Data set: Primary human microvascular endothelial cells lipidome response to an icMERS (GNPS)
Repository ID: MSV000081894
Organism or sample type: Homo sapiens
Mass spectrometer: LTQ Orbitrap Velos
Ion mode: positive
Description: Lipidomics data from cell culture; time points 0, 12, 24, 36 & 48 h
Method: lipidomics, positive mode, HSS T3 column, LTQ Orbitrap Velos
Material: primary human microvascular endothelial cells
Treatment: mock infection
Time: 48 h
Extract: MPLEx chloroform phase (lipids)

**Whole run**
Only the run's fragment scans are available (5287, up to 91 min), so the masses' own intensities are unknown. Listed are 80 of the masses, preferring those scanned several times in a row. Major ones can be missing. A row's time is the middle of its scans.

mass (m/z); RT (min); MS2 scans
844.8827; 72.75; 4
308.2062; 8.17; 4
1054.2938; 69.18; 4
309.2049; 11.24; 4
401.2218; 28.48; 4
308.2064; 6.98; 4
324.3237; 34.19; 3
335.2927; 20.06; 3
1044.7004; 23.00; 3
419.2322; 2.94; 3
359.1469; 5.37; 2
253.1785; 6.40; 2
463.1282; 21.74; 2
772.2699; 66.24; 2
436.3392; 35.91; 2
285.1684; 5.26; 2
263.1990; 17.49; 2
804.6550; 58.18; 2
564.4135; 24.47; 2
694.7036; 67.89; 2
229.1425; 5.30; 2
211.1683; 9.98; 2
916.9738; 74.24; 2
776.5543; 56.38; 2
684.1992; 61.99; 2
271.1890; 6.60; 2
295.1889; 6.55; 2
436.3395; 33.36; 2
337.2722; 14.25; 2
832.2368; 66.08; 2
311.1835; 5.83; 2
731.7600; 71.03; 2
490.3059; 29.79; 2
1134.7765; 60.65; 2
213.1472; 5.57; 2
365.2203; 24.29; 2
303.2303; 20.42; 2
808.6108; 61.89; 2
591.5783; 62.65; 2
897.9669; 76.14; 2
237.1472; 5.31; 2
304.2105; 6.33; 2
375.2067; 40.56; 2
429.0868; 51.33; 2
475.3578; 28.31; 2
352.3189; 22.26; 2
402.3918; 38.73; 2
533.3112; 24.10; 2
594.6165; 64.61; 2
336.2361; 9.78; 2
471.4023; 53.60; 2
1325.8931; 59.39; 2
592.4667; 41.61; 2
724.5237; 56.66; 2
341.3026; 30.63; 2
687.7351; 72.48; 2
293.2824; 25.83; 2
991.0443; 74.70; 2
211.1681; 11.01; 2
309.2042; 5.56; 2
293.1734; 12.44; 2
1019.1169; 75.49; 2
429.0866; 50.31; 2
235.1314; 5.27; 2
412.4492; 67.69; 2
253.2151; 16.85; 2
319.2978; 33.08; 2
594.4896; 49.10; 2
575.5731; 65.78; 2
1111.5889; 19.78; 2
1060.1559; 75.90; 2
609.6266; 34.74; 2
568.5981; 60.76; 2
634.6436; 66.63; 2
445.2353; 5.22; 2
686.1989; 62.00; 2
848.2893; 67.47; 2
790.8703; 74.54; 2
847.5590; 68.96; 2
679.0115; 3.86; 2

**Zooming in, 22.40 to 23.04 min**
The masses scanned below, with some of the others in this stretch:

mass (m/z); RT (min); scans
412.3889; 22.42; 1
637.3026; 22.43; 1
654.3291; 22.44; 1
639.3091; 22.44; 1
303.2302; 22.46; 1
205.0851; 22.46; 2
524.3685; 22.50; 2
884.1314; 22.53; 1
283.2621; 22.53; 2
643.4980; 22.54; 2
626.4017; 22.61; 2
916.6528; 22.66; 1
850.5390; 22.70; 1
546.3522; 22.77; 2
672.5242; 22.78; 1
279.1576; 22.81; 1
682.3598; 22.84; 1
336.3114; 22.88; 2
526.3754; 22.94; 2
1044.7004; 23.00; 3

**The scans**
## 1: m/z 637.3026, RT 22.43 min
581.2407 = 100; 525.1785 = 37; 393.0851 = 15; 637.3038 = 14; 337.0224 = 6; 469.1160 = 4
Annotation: Precursor loses C4H8 to 581.2407. Tentative formulas, best first: C29H49O15+ 0.84. The first would be C29H48O15 as [M+H]+. Assuming C29H49O15+: peaks explained: 581.2407 C25H41O15+, 525.1785 C21H33O15+, 469.1160 C17H25O15+, 393.0851 C11H21O15+. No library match.

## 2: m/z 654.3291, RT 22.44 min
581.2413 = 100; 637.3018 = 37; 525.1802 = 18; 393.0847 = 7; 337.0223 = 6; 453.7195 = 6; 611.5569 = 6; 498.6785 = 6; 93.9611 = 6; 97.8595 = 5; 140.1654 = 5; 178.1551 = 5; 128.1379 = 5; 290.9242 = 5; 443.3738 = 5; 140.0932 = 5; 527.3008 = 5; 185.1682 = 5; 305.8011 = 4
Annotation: Best ion formula, uncertain: C33H54NO8P2+. (p = 0.58).
Structure candidates for C33H50O8P2 [M+NH4]+, most likely first: CC(C)(C)c1ccc(OP2(=O)OCC3(CO2)COP(=O)(Oc2ccc(C(C)(C)C)cc2C(C)(C)C)OC3)c(C(C)(C)C)c1: 0.33; not listed: 0.67
Peak assignments: 337.0223: C11H15O8P2+; 393.0847: C15H23O8P2+; 525.1802: C25H35O8P2+ (loss of C8H19N); 581.2413: C29H43O8P2+ (loss of C4H11N); 637.3018: C33H51O8P2+ (loss of NH3)

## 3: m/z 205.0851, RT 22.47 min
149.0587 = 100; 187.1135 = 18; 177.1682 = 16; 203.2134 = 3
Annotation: Best ion formula, uncertain: C12H13O3+. (p = 0.74).
Peak assignments: 149.0587: C9H9O2+ (loss of C3H4O)

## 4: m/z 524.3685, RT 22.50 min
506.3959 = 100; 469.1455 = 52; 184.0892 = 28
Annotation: Best ion formula, uncertain: C26H55NO7P+. Some main peaks are unassigned, so the spectrum may be mixed.

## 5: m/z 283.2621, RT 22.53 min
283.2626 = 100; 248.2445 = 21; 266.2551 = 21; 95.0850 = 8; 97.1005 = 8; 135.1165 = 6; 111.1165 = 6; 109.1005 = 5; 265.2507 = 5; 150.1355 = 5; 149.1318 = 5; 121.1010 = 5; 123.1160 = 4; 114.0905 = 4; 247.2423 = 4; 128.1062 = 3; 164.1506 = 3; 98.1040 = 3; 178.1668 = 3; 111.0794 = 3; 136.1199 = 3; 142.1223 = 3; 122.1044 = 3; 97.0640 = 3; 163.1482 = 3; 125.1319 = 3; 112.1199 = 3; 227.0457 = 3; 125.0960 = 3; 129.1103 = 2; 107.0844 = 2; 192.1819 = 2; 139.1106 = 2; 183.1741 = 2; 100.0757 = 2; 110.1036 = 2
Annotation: C18H35O2+; most likely C18H34O2 as [M+H]+. No structure assigned.

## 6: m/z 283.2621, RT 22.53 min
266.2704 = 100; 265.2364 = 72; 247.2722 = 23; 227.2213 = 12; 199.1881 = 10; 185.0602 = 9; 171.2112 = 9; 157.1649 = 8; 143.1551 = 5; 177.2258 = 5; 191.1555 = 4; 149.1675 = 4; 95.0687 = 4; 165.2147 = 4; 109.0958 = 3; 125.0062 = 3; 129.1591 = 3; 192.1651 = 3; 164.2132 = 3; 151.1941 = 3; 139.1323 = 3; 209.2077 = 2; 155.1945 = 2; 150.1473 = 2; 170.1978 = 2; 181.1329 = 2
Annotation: Ion formula C18H35O2+; adduct and structure open. This scan alone may not settle the call. Some main peaks are unassigned, so the spectrum may be mixed.

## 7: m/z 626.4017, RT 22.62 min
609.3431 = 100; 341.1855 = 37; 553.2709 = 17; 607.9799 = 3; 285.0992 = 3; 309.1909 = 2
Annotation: Ion formula C37H56NO7+; adduct and structure open. This scan alone may not settle the call. Some main peaks are unassigned, so the spectrum may be mixed.

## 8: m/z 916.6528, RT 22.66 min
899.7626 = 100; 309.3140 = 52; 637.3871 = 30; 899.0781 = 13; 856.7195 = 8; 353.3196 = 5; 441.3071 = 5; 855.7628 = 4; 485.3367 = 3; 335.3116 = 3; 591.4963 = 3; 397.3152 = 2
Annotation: Best ion formula, uncertain: C46H94NO16+. This scan alone may not settle the call. Some main peaks are unassigned, so the spectrum may be mixed.

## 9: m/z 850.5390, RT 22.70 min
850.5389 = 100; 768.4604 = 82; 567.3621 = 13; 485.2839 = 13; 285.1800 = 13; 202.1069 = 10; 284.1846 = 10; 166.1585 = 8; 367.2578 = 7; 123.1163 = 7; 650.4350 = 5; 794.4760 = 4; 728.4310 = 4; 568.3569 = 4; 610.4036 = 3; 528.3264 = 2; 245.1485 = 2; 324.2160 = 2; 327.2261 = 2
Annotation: Fragments with one fitting formula: 166.1585 C11H20N+, 123.1163 C9H15+. No formula scored well. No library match.

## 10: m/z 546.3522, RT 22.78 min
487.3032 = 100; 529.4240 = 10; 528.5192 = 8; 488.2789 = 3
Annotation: Tentatively the lipid LPC 18:0 (C26H54NO7P, [M+Na]+). This scan alone may not settle the call. (p = 0.65)

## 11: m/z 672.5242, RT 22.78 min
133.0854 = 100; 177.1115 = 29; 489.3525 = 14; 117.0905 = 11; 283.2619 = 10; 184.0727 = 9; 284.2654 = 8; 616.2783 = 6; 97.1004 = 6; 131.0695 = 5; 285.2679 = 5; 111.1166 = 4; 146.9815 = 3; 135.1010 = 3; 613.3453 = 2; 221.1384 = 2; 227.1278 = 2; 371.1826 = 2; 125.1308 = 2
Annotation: Tentatively CCCCCCCCCCCCCCOCCOCCOCCOCCOCCOCCOCCOCCOCCOCCO or a related isomer (C34H70O11, [M+NH4]+). (p = 0.53).
Peak assignments: 97.1004: C7H13+; 117.0905: C6H13O2+; 131.0695: C6H11O3+; 133.0854: C6H13O3+; 177.1115: C8H17O4+; 283.2619: C18H35O2+

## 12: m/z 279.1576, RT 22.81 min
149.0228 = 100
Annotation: C16H23O4+; most likely C16H22O4 as [M+H]+. No structure assigned. (p = 0.81).
Peak assignments: 149.0228: C8H5O3+ (loss of C8H18O)

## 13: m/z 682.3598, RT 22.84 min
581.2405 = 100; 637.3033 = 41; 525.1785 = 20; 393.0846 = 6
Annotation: Precursor loses C2H7N to 637.3033. Tentative formulas, best first: C31H56NO15+ 0.76. Assuming C31H56NO15+: assigned product ions: 637.3033 C29H49O15+, 581.2405 C25H41O15+, 525.1785 C21H33O15+, 393.0846 C11H21O15+. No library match.

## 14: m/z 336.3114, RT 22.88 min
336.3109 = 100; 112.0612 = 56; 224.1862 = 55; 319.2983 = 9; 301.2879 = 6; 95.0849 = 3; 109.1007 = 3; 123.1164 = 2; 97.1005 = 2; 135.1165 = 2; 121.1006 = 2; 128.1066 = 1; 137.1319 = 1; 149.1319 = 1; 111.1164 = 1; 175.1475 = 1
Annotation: Tentatively CC(C)(C)CC(C)(C)Nc1ncnc(NC(C)(C)CC(C)(C)C)n1 (C19H37N5, [M+H]+). (p = 0.53).
Structure candidates for C19H37N5 [M+H]+, most likely first: CC(C)(C)CC(C)(C)Nc1ncnc(NC(C)(C)CC(C)(C)C)n1: 0.53; 2-N,4-N-bis(2-ethylhexyl)-1,3,5-triazine-2,4-diamine, CCCCC(CC)CNc1ncnc(NCC(CC)CCCC)n1: 0.06; CCC(C)(C)C(C)(C)Nc1ncnc(NC(C)(C)C(C)(C)CC)n1: 0.04; not listed: 0.37
Peak assignments: 95.0849: C7H11+; 97.1005: C7H13+; 109.1007: C8H13+; 123.1164: C9H15+; 224.1862: C11H22N5+ (loss of C8H16); 336.3109: C19H38N5+ (precursor)

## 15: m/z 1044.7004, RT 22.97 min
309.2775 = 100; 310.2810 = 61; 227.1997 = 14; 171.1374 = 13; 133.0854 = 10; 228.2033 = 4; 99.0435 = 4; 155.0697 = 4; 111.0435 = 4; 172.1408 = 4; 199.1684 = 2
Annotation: Fragments with one fitting formula: 171.1374 C10H19O2+, 133.0854 C6H13O3+. No formula scored well. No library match.

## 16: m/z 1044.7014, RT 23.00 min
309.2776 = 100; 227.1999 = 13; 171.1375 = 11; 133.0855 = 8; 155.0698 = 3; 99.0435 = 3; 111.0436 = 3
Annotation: Fragments with one fitting formula: 171.1375 C10H19O2+, 133.0855 C6H13O3+. No formula scored well. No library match.

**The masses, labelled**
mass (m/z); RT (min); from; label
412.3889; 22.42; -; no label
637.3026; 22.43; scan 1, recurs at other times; no label (perhaps background, or a peak's tail)
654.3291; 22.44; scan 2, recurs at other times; tentatively C33H54NO8P2+ (perhaps background, or a peak's tail)
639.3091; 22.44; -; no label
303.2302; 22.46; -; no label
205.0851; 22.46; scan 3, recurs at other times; tentatively C12H13O3+ (perhaps background, or a peak's tail)
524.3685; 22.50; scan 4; tentatively C26H55NO7P+ (the spectrum may be mixed)
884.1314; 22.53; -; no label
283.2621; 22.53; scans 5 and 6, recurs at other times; probably C18H34O2 [M+H]+ (perhaps background, or a peak's tail)
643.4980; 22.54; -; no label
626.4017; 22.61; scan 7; probably C37H56NO7+ (the spectrum may be mixed)
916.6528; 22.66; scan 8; tentatively C46H94NO16+ (the spectrum may be mixed)
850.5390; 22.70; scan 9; no label
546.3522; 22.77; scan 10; tentatively LPC 18:0, C26H54NO7P [M+Na]+
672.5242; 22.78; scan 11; tentatively CCCCCCCCCCCCCCOCCOCCOCCOCCOCCOCCOCCOCCOCCOCCO or an isomer, C34H70O11 [M+NH4]+, usually a lab contaminant
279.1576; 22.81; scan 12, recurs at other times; probably C16H22O4 [M+H]+ (perhaps background, or a peak's tail)
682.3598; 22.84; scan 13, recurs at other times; no label (perhaps background, or a peak's tail)
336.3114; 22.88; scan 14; tentatively CC(C)(C)CC(C)(C)Nc1ncnc(NC(C)(C)CC(C)(C)C)n1, C19H37N5 [M+H]+, usually a lab contaminant
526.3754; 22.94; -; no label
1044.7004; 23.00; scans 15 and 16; no label